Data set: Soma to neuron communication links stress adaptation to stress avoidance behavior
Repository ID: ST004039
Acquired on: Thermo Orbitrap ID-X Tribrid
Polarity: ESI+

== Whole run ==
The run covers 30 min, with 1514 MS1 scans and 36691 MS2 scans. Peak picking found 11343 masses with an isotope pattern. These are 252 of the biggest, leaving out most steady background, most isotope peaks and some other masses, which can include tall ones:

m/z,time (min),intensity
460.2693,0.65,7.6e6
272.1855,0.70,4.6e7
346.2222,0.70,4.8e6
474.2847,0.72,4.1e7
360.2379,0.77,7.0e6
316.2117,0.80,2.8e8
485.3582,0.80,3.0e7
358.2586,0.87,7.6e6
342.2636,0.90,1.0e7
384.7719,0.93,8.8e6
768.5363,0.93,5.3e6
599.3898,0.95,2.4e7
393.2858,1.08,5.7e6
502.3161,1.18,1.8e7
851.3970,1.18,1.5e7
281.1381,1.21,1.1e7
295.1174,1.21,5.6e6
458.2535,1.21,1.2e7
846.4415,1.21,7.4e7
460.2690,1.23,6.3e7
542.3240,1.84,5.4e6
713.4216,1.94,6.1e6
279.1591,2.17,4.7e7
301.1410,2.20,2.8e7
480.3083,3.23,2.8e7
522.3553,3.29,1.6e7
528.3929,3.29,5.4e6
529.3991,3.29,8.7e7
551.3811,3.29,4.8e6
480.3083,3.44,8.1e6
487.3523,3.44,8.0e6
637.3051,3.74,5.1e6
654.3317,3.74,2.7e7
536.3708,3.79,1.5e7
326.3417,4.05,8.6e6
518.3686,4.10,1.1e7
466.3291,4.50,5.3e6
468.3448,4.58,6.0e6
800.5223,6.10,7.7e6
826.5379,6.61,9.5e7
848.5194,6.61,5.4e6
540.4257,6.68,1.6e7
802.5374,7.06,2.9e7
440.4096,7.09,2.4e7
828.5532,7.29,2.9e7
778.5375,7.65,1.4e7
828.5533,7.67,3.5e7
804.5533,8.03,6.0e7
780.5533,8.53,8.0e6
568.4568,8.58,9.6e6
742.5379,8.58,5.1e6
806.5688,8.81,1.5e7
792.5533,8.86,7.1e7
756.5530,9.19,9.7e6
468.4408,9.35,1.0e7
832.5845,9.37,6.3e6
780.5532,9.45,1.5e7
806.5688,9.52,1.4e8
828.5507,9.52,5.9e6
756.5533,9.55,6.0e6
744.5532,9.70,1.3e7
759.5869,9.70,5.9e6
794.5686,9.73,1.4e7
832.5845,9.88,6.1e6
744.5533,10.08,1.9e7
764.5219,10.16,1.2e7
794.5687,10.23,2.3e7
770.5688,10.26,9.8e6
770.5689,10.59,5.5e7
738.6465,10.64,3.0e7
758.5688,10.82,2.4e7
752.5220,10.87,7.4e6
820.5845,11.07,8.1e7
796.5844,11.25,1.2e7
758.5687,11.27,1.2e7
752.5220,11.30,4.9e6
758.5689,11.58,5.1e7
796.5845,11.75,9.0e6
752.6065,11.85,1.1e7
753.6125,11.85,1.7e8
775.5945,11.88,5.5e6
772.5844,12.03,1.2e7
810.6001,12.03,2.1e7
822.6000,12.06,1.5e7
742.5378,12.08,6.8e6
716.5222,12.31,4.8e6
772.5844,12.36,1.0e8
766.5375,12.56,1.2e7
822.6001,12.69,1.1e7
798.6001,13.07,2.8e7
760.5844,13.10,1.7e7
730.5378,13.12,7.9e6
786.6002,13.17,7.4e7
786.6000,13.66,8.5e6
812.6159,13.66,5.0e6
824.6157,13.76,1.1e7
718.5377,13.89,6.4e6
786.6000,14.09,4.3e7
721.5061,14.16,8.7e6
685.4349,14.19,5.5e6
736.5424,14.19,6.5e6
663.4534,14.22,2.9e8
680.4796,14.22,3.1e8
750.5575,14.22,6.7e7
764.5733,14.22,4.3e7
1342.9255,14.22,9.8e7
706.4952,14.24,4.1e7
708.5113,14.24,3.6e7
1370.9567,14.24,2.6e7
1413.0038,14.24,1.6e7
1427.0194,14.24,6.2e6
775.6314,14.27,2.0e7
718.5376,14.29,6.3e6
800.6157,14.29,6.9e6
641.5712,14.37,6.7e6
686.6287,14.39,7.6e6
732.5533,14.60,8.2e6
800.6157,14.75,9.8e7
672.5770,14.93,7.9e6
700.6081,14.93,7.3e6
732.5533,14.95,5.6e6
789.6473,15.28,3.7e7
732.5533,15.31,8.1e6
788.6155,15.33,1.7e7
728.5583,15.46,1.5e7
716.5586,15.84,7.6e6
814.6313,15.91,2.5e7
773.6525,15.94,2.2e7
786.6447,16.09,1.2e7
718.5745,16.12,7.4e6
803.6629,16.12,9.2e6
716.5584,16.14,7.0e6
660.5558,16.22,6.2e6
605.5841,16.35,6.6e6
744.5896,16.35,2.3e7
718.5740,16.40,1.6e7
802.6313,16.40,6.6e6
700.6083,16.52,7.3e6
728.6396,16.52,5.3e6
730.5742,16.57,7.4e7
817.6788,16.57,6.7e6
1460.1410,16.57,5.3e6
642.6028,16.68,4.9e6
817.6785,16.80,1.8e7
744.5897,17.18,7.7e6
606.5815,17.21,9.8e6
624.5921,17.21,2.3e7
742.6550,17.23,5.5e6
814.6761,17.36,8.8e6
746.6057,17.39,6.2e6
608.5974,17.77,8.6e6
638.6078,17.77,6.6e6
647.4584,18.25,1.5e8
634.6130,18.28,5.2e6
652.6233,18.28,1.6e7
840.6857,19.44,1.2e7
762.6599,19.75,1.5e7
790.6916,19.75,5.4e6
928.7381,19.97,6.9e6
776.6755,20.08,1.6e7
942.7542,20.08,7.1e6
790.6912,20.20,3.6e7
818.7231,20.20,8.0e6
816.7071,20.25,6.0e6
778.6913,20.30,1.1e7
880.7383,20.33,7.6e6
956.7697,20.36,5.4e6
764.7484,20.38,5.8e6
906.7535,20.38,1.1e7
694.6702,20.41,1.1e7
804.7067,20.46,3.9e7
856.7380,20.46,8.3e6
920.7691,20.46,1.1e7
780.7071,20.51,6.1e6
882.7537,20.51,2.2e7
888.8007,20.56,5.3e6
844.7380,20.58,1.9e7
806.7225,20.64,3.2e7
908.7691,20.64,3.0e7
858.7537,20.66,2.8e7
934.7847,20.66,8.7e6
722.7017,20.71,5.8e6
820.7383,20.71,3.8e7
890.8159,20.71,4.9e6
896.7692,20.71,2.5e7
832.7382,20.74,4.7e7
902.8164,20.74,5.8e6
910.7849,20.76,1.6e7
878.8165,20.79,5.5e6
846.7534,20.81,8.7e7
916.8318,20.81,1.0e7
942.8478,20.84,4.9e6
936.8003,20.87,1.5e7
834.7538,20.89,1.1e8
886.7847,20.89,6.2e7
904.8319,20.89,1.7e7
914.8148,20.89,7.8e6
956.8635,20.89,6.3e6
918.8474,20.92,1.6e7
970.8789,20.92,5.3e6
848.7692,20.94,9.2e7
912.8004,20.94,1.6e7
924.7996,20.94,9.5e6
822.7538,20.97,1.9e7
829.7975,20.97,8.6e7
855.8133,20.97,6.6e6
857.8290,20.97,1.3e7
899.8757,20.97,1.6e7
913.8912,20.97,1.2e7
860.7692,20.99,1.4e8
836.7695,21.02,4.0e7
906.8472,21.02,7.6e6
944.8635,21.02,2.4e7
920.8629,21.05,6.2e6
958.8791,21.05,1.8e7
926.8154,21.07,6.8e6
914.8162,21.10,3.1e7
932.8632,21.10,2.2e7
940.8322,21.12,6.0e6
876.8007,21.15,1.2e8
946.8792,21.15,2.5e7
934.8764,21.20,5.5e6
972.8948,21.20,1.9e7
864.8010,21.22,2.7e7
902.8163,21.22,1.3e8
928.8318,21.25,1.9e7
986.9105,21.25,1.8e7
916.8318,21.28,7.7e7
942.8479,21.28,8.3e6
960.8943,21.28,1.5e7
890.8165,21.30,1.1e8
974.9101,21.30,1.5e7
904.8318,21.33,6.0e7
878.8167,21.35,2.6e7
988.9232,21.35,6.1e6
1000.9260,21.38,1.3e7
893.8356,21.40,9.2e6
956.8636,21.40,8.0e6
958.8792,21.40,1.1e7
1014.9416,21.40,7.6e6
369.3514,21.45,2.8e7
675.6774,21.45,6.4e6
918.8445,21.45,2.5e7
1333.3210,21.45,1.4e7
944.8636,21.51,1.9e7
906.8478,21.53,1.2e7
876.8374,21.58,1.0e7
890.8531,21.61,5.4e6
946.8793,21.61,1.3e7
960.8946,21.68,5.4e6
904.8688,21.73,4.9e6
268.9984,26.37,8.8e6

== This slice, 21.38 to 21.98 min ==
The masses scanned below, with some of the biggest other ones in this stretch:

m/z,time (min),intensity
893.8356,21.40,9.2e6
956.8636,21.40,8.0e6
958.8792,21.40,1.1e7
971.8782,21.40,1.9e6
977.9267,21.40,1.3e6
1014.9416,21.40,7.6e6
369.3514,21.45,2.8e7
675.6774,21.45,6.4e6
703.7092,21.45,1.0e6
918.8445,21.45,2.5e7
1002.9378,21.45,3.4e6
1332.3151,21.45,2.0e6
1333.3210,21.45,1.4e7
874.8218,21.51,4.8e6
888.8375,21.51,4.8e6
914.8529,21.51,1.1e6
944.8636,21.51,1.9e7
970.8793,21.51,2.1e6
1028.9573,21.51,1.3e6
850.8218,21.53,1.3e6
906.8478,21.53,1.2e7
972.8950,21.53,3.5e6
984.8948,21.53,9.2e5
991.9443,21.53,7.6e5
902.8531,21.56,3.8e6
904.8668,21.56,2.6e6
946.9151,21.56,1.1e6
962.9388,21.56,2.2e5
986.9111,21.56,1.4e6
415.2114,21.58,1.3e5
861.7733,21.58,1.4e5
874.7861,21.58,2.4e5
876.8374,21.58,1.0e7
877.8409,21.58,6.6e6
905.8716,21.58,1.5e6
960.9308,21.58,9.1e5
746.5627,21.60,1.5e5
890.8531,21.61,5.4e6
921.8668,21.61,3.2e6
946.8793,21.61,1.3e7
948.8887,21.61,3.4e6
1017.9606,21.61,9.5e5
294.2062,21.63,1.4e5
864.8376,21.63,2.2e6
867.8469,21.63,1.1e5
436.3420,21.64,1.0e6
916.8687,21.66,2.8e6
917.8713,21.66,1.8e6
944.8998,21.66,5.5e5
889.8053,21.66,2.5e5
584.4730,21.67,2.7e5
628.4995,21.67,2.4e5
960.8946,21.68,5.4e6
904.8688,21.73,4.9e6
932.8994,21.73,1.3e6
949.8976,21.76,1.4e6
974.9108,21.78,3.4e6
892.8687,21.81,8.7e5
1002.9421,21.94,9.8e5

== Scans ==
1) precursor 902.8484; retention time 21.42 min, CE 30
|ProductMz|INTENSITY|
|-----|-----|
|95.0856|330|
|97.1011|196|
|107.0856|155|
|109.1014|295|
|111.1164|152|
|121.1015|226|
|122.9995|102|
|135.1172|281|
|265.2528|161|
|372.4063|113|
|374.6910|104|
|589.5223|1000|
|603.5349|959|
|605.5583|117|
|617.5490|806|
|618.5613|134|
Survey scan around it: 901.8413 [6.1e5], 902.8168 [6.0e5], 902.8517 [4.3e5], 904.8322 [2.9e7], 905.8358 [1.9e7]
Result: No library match. No confident formula. By mass alone: 111.1164 C8H15+, 109.1014 C8H13+, 107.0856 C8H11+, 97.1011 C7H13+, 95.0856 C7H11+. The spectrum may be mixed.

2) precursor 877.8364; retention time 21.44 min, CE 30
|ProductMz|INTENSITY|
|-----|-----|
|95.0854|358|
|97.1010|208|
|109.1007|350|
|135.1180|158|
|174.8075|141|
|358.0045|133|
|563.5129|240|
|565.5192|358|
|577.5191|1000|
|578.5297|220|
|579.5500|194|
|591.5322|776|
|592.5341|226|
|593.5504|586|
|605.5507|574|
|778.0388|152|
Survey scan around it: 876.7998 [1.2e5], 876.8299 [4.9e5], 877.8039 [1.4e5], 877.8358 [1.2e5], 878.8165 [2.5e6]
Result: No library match. No confident formula. By mass alone: 109.1007 C8H13+, 97.1010 C7H13+, 95.0854 C7H11+. The spectrum may be mixed.

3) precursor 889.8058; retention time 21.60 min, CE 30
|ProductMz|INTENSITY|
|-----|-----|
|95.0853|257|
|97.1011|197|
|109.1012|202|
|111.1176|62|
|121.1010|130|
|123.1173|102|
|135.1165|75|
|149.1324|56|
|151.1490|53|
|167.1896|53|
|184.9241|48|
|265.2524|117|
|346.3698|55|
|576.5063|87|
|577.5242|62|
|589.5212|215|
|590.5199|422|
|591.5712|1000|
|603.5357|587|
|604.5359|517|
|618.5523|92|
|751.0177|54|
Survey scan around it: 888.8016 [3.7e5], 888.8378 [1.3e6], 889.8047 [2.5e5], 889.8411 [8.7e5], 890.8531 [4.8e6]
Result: Best ion formula, uncertain: C56H106NO6+. The spectrum may be mixed.

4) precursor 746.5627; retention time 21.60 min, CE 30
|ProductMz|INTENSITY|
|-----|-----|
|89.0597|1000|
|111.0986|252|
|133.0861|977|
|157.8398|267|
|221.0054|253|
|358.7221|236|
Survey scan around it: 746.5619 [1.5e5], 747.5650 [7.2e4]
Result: Best ion formula, uncertain: C37H80NO13+.
Fragment ions: 89.0597 C4H9O2+; 133.0861 C6H13O3+
Structure candidates for C37H76O13 [M+NH4]+, most likely first: CCCCCCCCCCCCCOCCOCCOCCOCCOCCOCCOCCOCCOCCOCCOCCOCCO: 10%; not listed: 90%

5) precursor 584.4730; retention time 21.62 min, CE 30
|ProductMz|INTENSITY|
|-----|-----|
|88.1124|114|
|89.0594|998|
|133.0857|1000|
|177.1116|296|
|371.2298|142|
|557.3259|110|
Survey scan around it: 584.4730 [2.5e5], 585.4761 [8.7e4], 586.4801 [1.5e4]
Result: [M+NH4]+ of C30H62O9; a weak lead is CCCCCCCCCCCCCCOCCOCCOCCOCCOCCOCCOCCOCCO or something close to it.
Fragment ions: 89.0594 C4H9O2+; 133.0857 C6H13O3+; 177.1116 C8H17O4+

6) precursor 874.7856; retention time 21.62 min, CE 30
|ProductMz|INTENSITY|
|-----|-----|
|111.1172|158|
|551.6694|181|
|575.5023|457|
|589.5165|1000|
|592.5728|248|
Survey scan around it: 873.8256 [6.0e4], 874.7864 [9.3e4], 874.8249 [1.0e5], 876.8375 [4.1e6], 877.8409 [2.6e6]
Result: C55H104NO6+; most likely C55H100O6 as [M+NH4]+. No structure assigned. Likely class: Glycerolipids.
Fragment ions: 111.1172 C8H15+; 575.5023 C37H67O4+; 589.5165 C38H69O4+

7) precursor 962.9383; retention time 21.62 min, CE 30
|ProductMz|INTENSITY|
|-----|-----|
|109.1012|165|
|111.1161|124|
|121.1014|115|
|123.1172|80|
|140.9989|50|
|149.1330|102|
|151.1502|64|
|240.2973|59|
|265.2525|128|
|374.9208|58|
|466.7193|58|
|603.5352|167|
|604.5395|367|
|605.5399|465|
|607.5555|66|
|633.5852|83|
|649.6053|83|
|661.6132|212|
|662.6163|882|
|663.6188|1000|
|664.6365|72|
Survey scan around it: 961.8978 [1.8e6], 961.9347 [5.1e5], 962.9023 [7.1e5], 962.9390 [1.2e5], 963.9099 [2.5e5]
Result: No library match. No confident formula. By mass alone: 121.1014 C9H13+, 109.1012 C8H13+. The spectrum may be mixed.

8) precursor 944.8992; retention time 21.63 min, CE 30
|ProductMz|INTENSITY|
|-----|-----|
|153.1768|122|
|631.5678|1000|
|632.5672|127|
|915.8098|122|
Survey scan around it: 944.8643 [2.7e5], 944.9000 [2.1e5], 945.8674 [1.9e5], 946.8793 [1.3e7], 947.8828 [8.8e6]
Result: C61H118NO5+; most likely C61H114O5 as [M+NH4]+. No structure assigned. The spectrum may be mixed.

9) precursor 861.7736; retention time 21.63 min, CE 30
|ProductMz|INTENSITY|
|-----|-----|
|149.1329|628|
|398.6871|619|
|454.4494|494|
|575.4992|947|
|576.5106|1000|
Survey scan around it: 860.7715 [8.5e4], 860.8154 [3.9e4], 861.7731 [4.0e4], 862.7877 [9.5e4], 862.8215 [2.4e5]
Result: Composition C54H102NO6+; not identified further. The selected precursor is its M+1 isotope peak.

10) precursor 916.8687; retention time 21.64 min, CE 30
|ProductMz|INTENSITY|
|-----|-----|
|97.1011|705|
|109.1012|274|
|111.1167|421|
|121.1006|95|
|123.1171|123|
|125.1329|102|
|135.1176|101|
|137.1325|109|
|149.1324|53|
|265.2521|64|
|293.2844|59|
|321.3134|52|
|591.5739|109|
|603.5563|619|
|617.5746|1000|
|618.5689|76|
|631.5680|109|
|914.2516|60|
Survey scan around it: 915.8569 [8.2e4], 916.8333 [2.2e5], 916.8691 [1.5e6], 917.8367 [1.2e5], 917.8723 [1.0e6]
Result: Composition C59H114NO5+; not identified further.
Fragment ions: 97.1011 C7H13+; 109.1012 C8H13+; 111.1167 C8H15+; 121.1006 C9H13+; 123.1171 C9H15+; 125.1329 C9H17+; 135.1176 C10H15+; 137.1325 C10H17+; 149.1324 C11H17+; 265.2521 C18H33O+; 603.5563 C39H73NO3+•; 617.5746 C40H75NO3+•

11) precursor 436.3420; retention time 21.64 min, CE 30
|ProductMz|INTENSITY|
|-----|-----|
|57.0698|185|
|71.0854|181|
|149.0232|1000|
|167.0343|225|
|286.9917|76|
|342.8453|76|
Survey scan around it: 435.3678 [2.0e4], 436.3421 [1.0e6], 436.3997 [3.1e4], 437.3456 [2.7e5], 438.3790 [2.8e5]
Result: C26H46NO4+; most likely C26H42O4 as [M+NH4]+. No structure assigned.
Fragment ions: 57.0698 C4H9+; 71.0854 C5H11+; 149.0232 C8H5O3+; 167.0343 C8H7O4+
Structure candidates for C26H42O4 [M+NH4]+, most likely first: Dinonyl phthalate, CCCCCCCCCOC(=O)c1ccccc1C(=O)OCCCCCCCCC: 11%; Octyl decyl phthalate, CCCCCCCCCCOC(=O)c1ccccc1C(=O)OCCCCCCCC: 5%; 1-O-heptyl 2-O-undecyl benzene-1,2-dicarboxylate, CCCCCCCCCCCOC(=O)c1ccccc1C(=O)OCCCCCCC: 4%; bis(2-ethylheptyl) benzene-1,2-dicarboxylate, CCCCCC(CC)COC(=O)c1ccccc1C(=O)OCC(CC)CCCCC: 3%; not listed: 77%

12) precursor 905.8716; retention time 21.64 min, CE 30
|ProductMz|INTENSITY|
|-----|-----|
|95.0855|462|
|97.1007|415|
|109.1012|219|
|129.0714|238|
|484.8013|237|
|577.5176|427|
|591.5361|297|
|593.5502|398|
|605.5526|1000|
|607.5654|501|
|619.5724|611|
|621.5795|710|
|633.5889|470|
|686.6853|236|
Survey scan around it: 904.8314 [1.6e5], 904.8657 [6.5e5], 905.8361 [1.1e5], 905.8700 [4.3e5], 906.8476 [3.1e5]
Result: Best ion formula, uncertain: C58H114NO5+. The selected precursor is its M+1 isotope peak.

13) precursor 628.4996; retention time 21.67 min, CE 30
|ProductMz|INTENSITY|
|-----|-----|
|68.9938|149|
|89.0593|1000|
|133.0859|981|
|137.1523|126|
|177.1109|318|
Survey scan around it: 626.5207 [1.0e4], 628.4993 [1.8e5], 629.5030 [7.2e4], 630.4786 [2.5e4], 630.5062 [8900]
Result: [M+NH4]+ of C32H66O10; a weak lead is CCCCCCCCCCCCCCOCCOCCOCCOCCOCCOCCOCCOCCOCCO or something close to it.
Fragment ions: 89.0593 C4H9O2+; 133.0859 C6H13O3+; 177.1109 C8H17O4+

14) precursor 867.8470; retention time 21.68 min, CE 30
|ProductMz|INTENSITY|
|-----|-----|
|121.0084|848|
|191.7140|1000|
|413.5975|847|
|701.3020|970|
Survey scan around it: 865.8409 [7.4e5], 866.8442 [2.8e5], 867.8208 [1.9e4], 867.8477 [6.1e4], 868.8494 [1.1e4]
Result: Best ion formula, uncertain: C54H111N2O5+. This ion alone may not settle the call. Much of the strong signal is not assigned to this ion.

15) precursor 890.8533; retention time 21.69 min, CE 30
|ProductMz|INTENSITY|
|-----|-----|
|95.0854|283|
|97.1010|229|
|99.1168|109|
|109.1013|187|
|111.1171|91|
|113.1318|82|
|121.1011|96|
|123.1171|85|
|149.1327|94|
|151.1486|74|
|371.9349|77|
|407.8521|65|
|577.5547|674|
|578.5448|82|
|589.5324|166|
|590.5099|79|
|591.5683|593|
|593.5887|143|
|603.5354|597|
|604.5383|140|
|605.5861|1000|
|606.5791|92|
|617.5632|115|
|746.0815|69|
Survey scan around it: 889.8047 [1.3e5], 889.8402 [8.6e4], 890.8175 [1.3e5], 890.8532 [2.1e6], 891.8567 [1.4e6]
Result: Best ion formula, uncertain: C57H112NO5+.
Fragment ions: 95.0854 C7H11+; 97.1010 C7H13+; 99.1168 C7H15+; 109.1013 C8H13+; 111.1171 C8H15+; 113.1318 C8H17+; 121.1011 C9H13+; 123.1171 C9H15+; 149.1327 C11H17+; 151.1486 C11H19+; 577.5547 C38H73O3+; 591.5683 C39H75O3+; 605.5861 C40H77O3+

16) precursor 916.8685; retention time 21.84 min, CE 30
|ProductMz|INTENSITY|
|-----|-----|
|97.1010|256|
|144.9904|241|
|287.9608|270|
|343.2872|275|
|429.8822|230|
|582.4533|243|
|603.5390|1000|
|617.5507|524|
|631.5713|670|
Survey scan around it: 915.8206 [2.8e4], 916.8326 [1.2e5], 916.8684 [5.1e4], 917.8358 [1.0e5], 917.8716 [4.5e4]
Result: Best ion formula, uncertain: C59H114NO5+. The spectrum may be mixed.

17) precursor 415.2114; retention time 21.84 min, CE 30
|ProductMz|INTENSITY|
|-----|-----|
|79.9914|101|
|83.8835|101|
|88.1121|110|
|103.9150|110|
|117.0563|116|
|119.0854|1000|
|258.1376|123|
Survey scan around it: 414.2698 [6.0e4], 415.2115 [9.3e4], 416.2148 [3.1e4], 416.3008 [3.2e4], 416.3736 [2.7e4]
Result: Best ion formula, uncertain: C24H31O6+.
Fragment ions: 119.0854 C9H11+
Structure candidates for C24H32O7 [M+H-H2O]+, most likely first: Schizandrin, COc1cc2c(c(OC)c1OC)-c1c(cc(OC)c(OC)c1OC)CC(C)(O)C(C)C2: 29%; not listed: 71%

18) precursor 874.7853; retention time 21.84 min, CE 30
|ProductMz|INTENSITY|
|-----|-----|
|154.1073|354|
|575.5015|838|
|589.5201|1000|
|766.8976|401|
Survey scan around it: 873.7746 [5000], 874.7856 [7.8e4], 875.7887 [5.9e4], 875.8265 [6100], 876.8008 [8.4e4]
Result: Composition C55H104NO6+; not identified further.

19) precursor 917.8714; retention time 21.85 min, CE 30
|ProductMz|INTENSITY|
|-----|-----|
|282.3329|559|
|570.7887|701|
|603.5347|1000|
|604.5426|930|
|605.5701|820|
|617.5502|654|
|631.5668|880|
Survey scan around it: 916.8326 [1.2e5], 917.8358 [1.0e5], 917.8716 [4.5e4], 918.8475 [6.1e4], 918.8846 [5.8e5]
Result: Best ion formula, uncertain: C59H114NO5+. The selected precursor is its M+1 isotope peak. The spectrum may be mixed.

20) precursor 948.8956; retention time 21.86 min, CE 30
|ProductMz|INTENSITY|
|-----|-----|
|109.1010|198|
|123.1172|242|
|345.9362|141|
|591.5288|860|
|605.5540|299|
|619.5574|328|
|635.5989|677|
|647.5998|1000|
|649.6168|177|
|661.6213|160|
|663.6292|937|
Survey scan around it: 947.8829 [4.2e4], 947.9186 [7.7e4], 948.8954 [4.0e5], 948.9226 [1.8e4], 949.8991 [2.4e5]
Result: Composition C60H118NO6+; not identified further. A better scan would help confirm this.

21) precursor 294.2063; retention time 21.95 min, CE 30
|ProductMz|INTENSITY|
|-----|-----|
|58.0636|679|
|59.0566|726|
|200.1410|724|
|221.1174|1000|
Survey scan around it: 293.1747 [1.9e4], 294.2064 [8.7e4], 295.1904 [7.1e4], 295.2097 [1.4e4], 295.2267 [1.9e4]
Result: Composition C17H28NO3+; not identified further.
Fragment ions: 221.1174 C13H17O3+ (C4H11N lost)

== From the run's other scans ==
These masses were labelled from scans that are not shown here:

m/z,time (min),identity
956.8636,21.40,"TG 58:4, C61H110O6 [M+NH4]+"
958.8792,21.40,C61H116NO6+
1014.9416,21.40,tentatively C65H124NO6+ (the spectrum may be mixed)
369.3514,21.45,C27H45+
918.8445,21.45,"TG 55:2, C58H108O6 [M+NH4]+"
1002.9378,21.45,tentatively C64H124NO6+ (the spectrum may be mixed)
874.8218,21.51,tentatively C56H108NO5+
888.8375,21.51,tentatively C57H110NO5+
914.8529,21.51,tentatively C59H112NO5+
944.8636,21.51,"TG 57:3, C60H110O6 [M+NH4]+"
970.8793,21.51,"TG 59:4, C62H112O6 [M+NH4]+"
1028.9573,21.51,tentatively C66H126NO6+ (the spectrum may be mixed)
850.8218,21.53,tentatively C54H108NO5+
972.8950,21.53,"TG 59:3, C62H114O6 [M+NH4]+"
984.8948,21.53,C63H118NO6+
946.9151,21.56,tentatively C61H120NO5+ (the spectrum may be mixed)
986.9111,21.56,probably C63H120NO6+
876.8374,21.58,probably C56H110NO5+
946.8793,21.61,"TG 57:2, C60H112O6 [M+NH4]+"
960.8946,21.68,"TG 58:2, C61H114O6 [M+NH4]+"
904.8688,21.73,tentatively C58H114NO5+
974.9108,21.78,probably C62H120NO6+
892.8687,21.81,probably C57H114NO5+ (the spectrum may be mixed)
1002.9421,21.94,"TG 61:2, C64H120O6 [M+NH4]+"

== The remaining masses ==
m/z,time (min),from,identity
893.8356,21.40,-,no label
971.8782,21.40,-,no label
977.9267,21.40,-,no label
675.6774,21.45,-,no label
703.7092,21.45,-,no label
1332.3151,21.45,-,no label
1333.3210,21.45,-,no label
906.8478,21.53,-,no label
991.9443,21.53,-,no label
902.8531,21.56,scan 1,no label
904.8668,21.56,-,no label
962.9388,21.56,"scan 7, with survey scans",probably an isotope peak of 960.9308
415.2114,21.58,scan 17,tentatively C24H31O6+
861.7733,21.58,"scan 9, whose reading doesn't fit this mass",no label
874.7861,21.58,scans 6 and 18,probably C55H100O6 [M+NH4]+
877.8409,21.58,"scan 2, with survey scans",probably an isotope peak of 876.8374
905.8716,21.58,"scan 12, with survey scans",probably an isotope peak of 904.8668
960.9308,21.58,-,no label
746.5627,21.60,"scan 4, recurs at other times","tentatively C37H80NO13+ (perhaps background, or a peak's tail)"
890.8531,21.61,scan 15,tentatively C57H112NO5+
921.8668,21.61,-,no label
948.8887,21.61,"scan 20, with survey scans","probably an isotope peak of 946.8793, and not the ion that its scan alone suggests"
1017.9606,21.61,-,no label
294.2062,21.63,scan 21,C17H28NO3+
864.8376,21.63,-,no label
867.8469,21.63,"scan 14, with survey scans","probably an isotope peak of 864.8376, and not the ion that its scan alone suggests"
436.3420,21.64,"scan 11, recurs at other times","probably C26H42O4 [M+NH4]+ (perhaps background, or a peak's tail)"
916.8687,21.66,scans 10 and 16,C59H114NO5+
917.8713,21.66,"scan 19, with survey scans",probably an isotope peak of 916.8687
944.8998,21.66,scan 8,probably C61H114O5 [M+NH4]+ (the spectrum may be mixed)
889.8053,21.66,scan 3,perhaps an isotope peak of C56H106NO6+
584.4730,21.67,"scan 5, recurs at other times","tentatively CCCCCCCCCCCCCCOCCOCCOCCOCCOCCOCCOCCOCCO or an isomer, C30H62O9 [M+NH4]+, usually a lab contaminant (perhaps background, or a peak's tail)"
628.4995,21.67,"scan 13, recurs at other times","tentatively CCCCCCCCCCCCCCOCCOCCOCCOCCOCCOCCOCCOCCOCCO or an isomer, C32H66O10 [M+NH4]+, usually a lab contaminant (perhaps background, or a peak's tail)"
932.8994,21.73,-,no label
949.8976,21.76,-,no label